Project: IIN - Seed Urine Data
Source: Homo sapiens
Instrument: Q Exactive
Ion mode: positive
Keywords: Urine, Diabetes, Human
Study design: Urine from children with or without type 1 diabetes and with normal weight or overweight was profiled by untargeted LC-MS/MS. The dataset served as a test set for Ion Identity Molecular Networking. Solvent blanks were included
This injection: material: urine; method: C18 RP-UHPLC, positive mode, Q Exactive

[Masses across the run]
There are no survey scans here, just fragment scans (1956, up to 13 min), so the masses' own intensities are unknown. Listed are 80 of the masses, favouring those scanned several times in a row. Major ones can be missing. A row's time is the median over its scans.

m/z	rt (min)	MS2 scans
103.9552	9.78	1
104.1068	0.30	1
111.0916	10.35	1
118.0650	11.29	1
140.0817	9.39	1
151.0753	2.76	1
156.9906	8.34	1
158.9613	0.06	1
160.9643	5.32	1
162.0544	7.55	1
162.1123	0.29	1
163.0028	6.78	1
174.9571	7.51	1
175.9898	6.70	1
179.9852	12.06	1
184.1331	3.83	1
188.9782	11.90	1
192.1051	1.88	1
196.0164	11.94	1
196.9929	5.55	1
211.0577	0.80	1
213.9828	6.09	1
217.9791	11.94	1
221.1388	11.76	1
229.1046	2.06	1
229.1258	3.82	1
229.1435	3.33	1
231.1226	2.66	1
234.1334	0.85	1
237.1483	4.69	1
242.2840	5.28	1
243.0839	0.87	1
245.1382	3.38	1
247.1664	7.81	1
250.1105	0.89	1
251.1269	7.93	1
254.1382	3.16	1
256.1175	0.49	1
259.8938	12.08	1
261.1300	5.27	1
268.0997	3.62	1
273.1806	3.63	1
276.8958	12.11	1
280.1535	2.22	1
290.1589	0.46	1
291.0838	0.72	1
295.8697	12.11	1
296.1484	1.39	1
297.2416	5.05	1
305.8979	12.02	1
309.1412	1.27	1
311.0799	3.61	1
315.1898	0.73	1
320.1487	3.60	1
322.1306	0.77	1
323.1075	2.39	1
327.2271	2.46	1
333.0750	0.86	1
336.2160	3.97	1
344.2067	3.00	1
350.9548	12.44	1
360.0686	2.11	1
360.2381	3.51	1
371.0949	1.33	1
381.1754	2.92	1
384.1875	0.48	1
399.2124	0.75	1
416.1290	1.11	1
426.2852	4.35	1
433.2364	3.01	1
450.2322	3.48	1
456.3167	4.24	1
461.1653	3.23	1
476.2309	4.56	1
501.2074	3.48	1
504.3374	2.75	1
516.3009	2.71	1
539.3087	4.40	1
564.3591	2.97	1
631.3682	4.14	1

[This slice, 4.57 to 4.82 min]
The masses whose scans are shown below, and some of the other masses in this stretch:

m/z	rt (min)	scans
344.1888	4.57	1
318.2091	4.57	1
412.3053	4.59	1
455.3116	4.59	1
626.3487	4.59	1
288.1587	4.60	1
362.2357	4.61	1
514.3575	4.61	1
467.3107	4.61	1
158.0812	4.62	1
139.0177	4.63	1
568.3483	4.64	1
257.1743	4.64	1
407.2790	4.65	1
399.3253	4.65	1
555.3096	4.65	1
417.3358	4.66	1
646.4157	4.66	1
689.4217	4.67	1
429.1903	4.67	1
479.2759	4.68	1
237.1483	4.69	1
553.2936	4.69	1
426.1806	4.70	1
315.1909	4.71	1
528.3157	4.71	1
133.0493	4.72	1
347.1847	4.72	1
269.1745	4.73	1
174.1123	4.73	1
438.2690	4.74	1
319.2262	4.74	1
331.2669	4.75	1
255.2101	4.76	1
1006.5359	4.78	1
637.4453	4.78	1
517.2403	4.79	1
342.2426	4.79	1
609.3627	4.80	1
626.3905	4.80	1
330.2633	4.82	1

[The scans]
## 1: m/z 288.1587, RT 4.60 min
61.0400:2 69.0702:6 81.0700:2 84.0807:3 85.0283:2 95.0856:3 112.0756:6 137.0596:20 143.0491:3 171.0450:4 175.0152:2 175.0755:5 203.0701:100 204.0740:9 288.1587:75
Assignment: Composition C17H22NO3+; not identified further. Likely class: Phenols.
Peaks: 288.1587 = precursor; 203.0701 = C12H11O3+; 175.0755 = C11H11O2+; 171.0450 = C11H7O2+; 137.0596 = C8H9O2+; 112.0756 = C6H10NO+; 69.0702 = C5H9+

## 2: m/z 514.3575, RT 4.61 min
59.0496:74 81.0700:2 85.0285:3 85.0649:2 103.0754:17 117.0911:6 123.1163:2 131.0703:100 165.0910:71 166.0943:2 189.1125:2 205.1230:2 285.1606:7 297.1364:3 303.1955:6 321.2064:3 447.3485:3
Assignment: C24H52NO10+; most likely C24H48O10 as [M+NH4]+. No structure assigned.
Peaks: 165.0910 = C10H13O2+; 131.0703 = C6H11O3+; 117.0911 = C6H13O2+; 103.0754 = C5H11O2+; 59.0496 = C3H7O+
Ranked candidates for C24H48O10 [M+NH4]+: 0.16 CC(O)COC(C)COC(C)COC(C)COC(C)COC(C)COC(C)COC(C)C(=O)O (in silico); 0.08 CC(O)COC(C)COC(C)COC(C)C(=O)OC(C)COC(C)COC(C)COC(C)CO; 0.04 CC(O)COC(C)COC(C)COC(C)COC(C)COC(C)COC(C)COCCC(=O)O; 0.72 not listed

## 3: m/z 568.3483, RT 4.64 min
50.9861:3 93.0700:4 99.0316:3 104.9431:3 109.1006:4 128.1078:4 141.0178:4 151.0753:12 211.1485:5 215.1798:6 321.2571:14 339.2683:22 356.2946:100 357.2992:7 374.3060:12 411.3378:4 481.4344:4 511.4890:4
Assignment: C30H50NO9+; most likely C30H49NO9 as [M+H]+. No structure assigned. Likely class: Steroids and steroid derivatives.
Peaks: 374.3060 = C24H40NO2+; 356.2946 = C24H38NO+; 339.2683 = C24H35O+; 215.1798 = C16H23+; 211.1485 = C16H19+; 151.0753 = C9H11O2+; 93.0700 = C7H9+
Ranked candidates for C30H49NO9 [M+H]+: 0.20 CC(CCC(N)=O)C1CCC2C3CCC4CC(OC5OC(C(=O)O)C(O)C(O)C5O)CCC4(C)C3CC(O)C12C (in silico); 0.80 not listed

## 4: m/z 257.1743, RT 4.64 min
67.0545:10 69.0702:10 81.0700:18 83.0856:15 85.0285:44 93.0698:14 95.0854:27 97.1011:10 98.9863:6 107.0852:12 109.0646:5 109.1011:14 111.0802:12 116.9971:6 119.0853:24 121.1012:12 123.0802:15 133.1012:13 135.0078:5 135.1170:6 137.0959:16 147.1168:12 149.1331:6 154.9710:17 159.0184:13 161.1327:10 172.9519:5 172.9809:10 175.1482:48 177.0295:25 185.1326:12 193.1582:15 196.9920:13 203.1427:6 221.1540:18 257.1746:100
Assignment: C14H25O4+; most likely C14H24O4 as [M+H]+. No structure assigned. Likely class: Fatty Acyls.
Peaks: 257.1746 = precursor; 221.1540 = C14H21O2+; 203.1427 = C14H19O+; 193.1582 = C13H21O+; 185.1326 = C14H17+; 175.1482 = C13H19+; 161.1327 = C12H17+; 149.1331 = C11H17+; 147.1168 = C11H15+; 137.0959 = C9H13O+; 135.1170 = C10H15+; 133.1012 = C10H13+; 123.0802 = C8H11O+; 121.1012 = C9H13+; 119.0853 = C9H11+; 111.0802 = C7H11O+; 109.1011 = C8H13+; 109.0646 = C7H9O+; 107.0852 = C8H11+; 97.1011 = C7H13+; 95.0854 = C7H11+; 93.0698 = C7H9+; 85.0285 = C4H5O2+; 83.0856 = C6H11+; 81.0700 = C6H9+; 69.0702 = C5H9+; 67.0545 = C5H7+

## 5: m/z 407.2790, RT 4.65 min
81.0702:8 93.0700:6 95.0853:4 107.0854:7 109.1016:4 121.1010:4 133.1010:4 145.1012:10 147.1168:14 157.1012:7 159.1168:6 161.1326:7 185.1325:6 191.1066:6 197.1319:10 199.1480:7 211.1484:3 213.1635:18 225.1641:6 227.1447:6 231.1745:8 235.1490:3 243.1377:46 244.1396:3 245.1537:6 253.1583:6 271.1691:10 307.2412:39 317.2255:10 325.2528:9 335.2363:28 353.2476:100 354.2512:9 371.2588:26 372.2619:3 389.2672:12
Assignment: [M+H]+, C24H38O5, CC(CCC(=O)O)C1CCC2C3C(O)CC4CC(O)CCC4(C)C3CC(=O)C12C, 3-alpha-7-beta-12-keto [level 2]. Belongs to Lipids and lipid-like molecules / Steroids and steroid derivatives.
Peaks: 371.2588 = C24H35O3+; 353.2476 = C24H33O2+; 335.2363 = C24H31O+; 325.2528 = C23H33O+; 317.2255 = C24H29+; 307.2412 = C23H31+; 245.1537 = C16H21O2+; 231.1745 = C16H23O+; 213.1635 = C16H21+; 211.1484 = C16H19+; 199.1480 = C15H19+; 197.1319 = C15H17+; 191.1066 = C12H15O2+; 185.1325 = C14H17+; 161.1326 = C12H17+; 159.1168 = C12H15+; 157.1012 = C12H13+; 147.1168 = C11H15+; 145.1012 = C11H13+; 133.1010 = C10H13+; 121.1010 = C9H13+; 109.1016 = C8H13+; 107.0854 = C8H11+; 95.0853 = C7H11+; 93.0700 = C7H9+; 81.0702 = C6H9+

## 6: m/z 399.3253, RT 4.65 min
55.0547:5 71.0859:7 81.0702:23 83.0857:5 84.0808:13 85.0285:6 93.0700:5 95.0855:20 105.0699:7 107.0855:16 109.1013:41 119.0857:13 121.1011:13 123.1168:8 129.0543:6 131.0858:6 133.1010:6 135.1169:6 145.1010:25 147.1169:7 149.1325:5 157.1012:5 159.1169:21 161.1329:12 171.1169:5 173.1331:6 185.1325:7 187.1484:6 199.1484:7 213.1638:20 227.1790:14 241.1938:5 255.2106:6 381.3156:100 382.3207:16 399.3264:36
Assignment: Level 4: C27H43O2+.
Peaks: 399.3264 = precursor; 381.3156 = C27H41O+; 255.2106 = C19H27+; 227.1790 = C17H23+; 213.1638 = C16H21+; 199.1484 = C15H19+; 187.1484 = C14H19+; 185.1325 = C14H17+; 173.1331 = C13H17+; 171.1169 = C13H15+; 161.1329 = C12H17+; 159.1169 = C12H15+; 157.1012 = C12H13+; 149.1325 = C11H17+; 147.1169 = C11H15+; 145.1010 = C11H13+; 135.1169 = C10H15+; 133.1010 = C10H13+; 131.0858 = C10H11+; 123.1168 = C9H15+; 121.1011 = C9H13+; 119.0857 = C9H11+; 109.1013 = C8H13+; 107.0855 = C8H11+; 105.0699 = C8H9+; 95.0855 = C7H11+; 93.0700 = C7H9+; 85.0285 = C4H5O2+; 83.0857 = C6H11+; 81.0702 = C6H9+; 71.0859 = C5H11+; 55.0547 = C4H7+

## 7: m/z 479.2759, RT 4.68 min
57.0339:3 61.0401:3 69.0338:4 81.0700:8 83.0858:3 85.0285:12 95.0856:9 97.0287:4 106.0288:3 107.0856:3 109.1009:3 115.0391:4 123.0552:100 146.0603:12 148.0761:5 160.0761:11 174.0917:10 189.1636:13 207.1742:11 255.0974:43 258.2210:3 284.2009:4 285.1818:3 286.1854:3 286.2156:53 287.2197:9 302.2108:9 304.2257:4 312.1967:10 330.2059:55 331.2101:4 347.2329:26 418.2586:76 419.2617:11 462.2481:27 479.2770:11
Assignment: Composition C25H39N2O7+; not identified further.
Peaks: 479.2770 = precursor; 462.2481 = C25H36NO7+; 418.2586 = C24H36NO5+; 347.2329 = C20H31N2O3+; 330.2059 = C20H28NO3+; 312.1967 = C20H26NO2+; 302.2108 = C19H28NO2+; 286.2156 = C19H28NO+; 284.2009 = C19H26NO+; 255.0974 = C11H15N2O5+; 207.1742 = C14H23O+; 189.1636 = C14H21+; 174.0917 = C11H12NO+; 160.0761 = C10H10NO+; 148.0761 = C9H10NO+; 146.0603 = C9H8NO+; 123.0552 = C6H7N2O+; 115.0391 = C5H7O3+; 97.0287 = C5H5O2+; 95.0856 = C7H11+; 85.0285 = C4H5O2+; 81.0700 = C6H9+; 69.0338 = C4H5O+

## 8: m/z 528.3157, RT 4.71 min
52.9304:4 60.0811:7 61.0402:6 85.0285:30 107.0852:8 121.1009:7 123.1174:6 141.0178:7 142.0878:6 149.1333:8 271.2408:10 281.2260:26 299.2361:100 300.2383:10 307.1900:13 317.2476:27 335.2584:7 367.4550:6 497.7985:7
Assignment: C27H46NO9+; most likely C27H42O9 as [M+NH4]+. No structure assigned. Likely class: Steroids and steroid derivatives.
Peaks: 335.2584 = C21H35O3+; 317.2476 = C21H33O2+; 307.1900 = C18H27O4+; 299.2361 = C21H31O+; 281.2260 = C21H29+; 149.1333 = C11H17+; 141.0178 = C6H5O4+; 123.1174 = C9H15+; 121.1009 = C9H13+; 107.0852 = C8H11+; 85.0285 = C4H5O2+

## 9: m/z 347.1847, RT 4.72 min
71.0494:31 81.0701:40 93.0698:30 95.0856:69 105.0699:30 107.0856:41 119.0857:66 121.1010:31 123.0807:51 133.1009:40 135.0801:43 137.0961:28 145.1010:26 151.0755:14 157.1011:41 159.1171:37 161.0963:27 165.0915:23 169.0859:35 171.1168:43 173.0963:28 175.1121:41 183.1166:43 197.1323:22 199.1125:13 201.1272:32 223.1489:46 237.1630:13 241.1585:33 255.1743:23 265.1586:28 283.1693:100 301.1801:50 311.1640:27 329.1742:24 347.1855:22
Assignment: Composition C20H27O5+; not identified further.
Peaks: 347.1855 = precursor; 329.1742 = C20H25O4+; 311.1640 = C20H23O3+; 301.1801 = C19H25O3+; 283.1693 = C19H23O2+; 265.1586 = C19H21O+; 255.1743 = C18H23O+; 241.1585 = C17H21O+; 237.1630 = C18H21+; 223.1489 = C17H19+; 201.1272 = C14H17O+; 199.1125 = C14H15O+; 197.1323 = C15H17+; 183.1166 = C14H15+; 175.1121 = C12H15O+; 173.0963 = C12H13O+; 171.1168 = C13H15+; 169.0859 = C9H13O3+; 165.0915 = C10H13O2+; 161.0963 = C11H13O+; 159.1171 = C12H15+; 157.1011 = C12H13+; 151.0755 = C9H11O2+; 145.1010 = C11H13+; 137.0961 = C9H13O+; 135.0801 = C9H11O+; 133.1009 = C10H13+; 123.0807 = C8H11O+; 121.1010 = C9H13+; 119.0857 = C9H11+; 107.0856 = C8H11+; 105.0699 = C8H9+; 95.0856 = C7H11+; 93.0698 = C7H9+; 81.0701 = C6H9+; 71.0494 = C4H7O+

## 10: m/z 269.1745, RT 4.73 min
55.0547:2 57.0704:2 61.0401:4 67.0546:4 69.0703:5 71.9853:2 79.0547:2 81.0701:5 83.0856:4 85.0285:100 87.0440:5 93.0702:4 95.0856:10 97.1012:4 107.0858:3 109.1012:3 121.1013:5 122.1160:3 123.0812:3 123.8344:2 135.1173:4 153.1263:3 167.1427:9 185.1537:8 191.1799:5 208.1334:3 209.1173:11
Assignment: Composition C15H25O4+; not identified further.
Peaks: 209.1173 = C12H17O3+; 191.1799 = C14H23+; 185.1537 = C11H21O2+; 167.1427 = C11H19O+; 135.1173 = C10H15+; 121.1013 = C9H13+; 95.0856 = C7H11+; 93.0702 = C7H9+; 87.0440 = C4H7O2+; 85.0285 = C4H5O2+; 81.0701 = C6H9+; 69.0703 = C5H9+

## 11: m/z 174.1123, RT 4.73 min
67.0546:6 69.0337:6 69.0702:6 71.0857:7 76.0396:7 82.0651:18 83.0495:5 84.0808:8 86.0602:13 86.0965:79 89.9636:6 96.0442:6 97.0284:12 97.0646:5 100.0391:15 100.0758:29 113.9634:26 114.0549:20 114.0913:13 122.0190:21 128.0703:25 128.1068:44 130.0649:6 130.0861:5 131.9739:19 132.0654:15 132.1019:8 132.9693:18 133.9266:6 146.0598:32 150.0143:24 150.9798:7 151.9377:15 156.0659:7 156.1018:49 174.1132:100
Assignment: C8H16NO3+; most likely C8H15NO3 as [M+H]+. No structure assigned.
Peaks: 174.1132 = precursor; 156.1018 = C8H14NO2+; 132.1019 = C6H14NO2+; 132.0654 = C5H10NO3+; 130.0861 = C6H12NO2+; 128.1068 = C7H14NO+; 128.0703 = C6H10NO2+; 114.0913 = C6H12NO+; 114.0549 = C5H8NO2+; 100.0758 = C5H10NO+; 100.0391 = C4H6NO2+; 97.0646 = C6H9O+; 97.0284 = C5H5O2+; 96.0442 = C5H6NO+; 86.0965 = C5H12N+; 86.0602 = C4H8NO+; 84.0808 = C5H10N+; 83.0495 = C5H7O+; 82.0651 = C5H8N+; 76.0396 = C2H6NO2+; 71.0857 = C5H11+; 69.0702 = C5H9+; 69.0337 = C4H5O+; 67.0546 = C5H7+

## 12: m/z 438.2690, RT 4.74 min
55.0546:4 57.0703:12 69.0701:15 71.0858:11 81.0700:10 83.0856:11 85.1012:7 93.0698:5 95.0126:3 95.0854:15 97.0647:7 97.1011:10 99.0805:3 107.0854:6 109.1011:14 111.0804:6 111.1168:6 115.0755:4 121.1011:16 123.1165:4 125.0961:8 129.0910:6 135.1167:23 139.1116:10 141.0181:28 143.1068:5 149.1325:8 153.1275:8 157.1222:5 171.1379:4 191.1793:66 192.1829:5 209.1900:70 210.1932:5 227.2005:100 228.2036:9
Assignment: C20H40NO9+; most likely C20H36O9 as [M+NH4]+. No structure assigned. Likely class: Fatty Acyls.
Peaks: 227.2005 = C14H27O2+; 209.1900 = C14H25O+; 191.1793 = C14H23+; 157.1222 = C9H17O2+; 153.1275 = C10H17O+; 149.1325 = C11H17+; 143.1068 = C8H15O2+; 141.0181 = C6H5O4+; 139.1116 = C9H15O+; 135.1167 = C10H15+; 129.0910 = C7H13O2+; 125.0961 = C8H13O+; 121.1011 = C9H13+; 115.0755 = C6H11O2+; 111.1168 = C8H15+; 111.0804 = C7H11O+; 109.1011 = C8H13+; 107.0854 = C8H11+; 97.1011 = C7H13+; 97.0647 = C6H9O+; 95.0854 = C7H11+; 93.0698 = C7H9+; 85.1012 = C6H13+; 83.0856 = C6H11+; 81.0700 = C6H9+; 71.0858 = C5H11+; 69.0701 = C5H9+; 57.0703 = C4H9+

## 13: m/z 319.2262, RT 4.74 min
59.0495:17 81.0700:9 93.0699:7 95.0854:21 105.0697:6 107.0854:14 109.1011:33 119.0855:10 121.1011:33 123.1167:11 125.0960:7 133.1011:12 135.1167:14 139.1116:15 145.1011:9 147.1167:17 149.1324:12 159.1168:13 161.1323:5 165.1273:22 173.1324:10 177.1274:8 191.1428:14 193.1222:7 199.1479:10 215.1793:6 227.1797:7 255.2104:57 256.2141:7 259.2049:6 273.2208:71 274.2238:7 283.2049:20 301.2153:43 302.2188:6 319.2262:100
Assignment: Composition C20H31O3+; not identified further. Likely class: Prenol lipids.
Peaks: 319.2262 = precursor; 301.2153 = C20H29O2+; 283.2049 = C20H27O+; 273.2208 = C19H29O+; 259.2049 = C18H27O+; 255.2104 = C19H27+; 227.1797 = C17H23+; 215.1793 = C16H23+; 199.1479 = C15H19+; 193.1222 = C12H17O2+; 191.1428 = C13H19O+; 177.1274 = C12H17O+; 173.1324 = C13H17+; 165.1273 = C11H17O+; 161.1323 = C12H17+; 159.1168 = C12H15+; 149.1324 = C11H17+; 147.1167 = C11H15+; 145.1011 = C11H13+; 139.1116 = C9H15O+; 135.1167 = C10H15+; 133.1011 = C10H13+; 125.0960 = C8H13O+; 123.1167 = C9H15+; 121.1011 = C9H13+; 119.0855 = C9H11+; 109.1011 = C8H13+; 107.0854 = C8H11+; 105.0697 = C8H9+; 95.0854 = C7H11+; 93.0699 = C7H9+; 81.0700 = C6H9+; 59.0495 = C3H7O+

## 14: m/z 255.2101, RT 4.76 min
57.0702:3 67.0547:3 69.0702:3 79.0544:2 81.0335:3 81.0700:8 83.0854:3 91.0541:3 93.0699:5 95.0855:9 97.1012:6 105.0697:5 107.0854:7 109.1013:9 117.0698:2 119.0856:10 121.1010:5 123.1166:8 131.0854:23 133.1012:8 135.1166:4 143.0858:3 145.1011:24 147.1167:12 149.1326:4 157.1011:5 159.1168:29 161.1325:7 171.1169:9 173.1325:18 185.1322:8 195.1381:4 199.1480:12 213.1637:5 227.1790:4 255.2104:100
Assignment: Composition C19H27+; not identified further. Likely class: Steroids and steroid derivatives.
Peaks: 255.2104 = precursor; 227.1790 = C17H23+; 213.1637 = C16H21+; 199.1480 = C15H19+; 185.1322 = C14H17+; 173.1325 = C13H17+; 171.1169 = C13H15+; 161.1325 = C12H17+; 159.1168 = C12H15+; 157.1011 = C12H13+; 149.1326 = C11H17+; 147.1167 = C11H15+; 145.1011 = C11H13+; 143.0858 = C11H11+; 135.1166 = C10H15+; 133.1012 = C10H13+; 131.0854 = C10H11+; 123.1166 = C9H15+; 121.1010 = C9H13+; 119.0856 = C9H11+; 117.0698 = C9H9+; 109.1013 = C8H13+; 107.0854 = C8H11+; 105.0697 = C8H9+; 97.1012 = C7H13+; 95.0855 = C7H11+; 93.0699 = C7H9+; 91.0541 = C7H7+; 83.0854 = C6H11+; 81.0700 = C6H9+; 79.0544 = C6H7+; 69.0702 = C5H9+; 67.0547 = C5H7+; 57.0702 = C4H9+

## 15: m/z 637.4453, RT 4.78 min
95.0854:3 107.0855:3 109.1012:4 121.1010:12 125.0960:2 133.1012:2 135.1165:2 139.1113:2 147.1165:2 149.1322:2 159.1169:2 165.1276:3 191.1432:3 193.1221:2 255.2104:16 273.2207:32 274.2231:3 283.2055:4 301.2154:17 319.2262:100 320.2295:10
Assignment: Composition C40H61O6+; not identified further.
Peaks: 319.2262 = C20H31O3+; 301.2154 = C20H29O2+; 283.2055 = C20H27O+; 273.2207 = C19H29O+; 255.2104 = C19H27+; 121.1010 = C9H13+; 109.1012 = C8H13+

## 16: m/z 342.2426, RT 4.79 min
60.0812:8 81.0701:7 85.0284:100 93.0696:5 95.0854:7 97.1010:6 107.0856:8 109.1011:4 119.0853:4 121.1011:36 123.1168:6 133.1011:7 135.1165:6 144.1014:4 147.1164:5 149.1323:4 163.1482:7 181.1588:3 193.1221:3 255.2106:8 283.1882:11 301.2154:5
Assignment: Best ion formula, uncertain: C22H32NO2+. Another ion of the same compound would help confirm this.
Peaks: 301.2154 = C20H29O2+; 255.2106 = C19H27+; 163.1482 = C12H19+; 147.1164 = C11H15+; 144.1014 = C7H14NO2+; 135.1165 = C10H15+; 133.1011 = C10H13+; 123.1168 = C9H15+; 121.1011 = C9H13+; 107.0856 = C8H11+; 97.1010 = C7H13+; 95.0854 = C7H11+; 93.0696 = C7H9+; 85.0284 = C4H5O2+; 81.0701 = C6H9+; 60.0812 = C3H10N+

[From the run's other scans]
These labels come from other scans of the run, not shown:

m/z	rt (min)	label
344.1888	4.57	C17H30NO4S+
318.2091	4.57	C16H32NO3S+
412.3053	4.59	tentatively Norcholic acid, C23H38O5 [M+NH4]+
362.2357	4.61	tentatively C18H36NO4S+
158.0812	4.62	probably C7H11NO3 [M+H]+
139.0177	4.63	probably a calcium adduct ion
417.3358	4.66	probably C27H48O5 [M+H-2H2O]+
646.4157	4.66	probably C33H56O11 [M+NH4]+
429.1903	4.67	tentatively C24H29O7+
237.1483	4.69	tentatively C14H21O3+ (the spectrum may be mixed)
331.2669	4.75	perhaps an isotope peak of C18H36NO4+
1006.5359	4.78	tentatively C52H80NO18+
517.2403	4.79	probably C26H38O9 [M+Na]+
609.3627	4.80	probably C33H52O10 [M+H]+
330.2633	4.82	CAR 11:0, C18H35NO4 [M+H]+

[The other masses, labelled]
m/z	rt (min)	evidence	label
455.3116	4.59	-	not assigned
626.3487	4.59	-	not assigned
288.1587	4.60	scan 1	C17H22NO3+
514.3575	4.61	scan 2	probably C24H48O10 [M+NH4]+
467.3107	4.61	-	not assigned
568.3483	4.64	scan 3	probably C30H49NO9 [M+H]+
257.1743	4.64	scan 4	probably C14H24O4 [M+H]+
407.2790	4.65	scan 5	putatively 3-alpha-7-beta-12-keto, C24H38O5 [M+H]+
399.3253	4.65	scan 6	C27H43O2+
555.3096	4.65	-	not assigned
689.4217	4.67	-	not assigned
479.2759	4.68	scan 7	C25H39N2O7+
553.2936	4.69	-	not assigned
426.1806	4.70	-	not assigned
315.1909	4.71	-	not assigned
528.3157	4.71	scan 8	probably C27H42O9 [M+NH4]+
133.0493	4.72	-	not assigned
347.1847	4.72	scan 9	C20H27O5+
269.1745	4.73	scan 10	C15H25O4+
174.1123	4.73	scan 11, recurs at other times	probably C8H15NO3 [M+H]+ (perhaps background, or a peak's tail)
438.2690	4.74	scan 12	probably C20H36O9 [M+NH4]+
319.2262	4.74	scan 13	C20H31O3+
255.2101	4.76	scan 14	C19H27+
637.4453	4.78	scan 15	C40H61O6+
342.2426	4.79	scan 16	tentatively C22H32NO2+
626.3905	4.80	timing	probably [M+NH4]+ of the molecule that gives 609.3627 (C33H52O10)

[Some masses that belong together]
- At 4.80 min, 2 masses probably come from one molecule, C33H52O10: 609.3627 [M+H]+ and 626.3905 [M+NH4]+.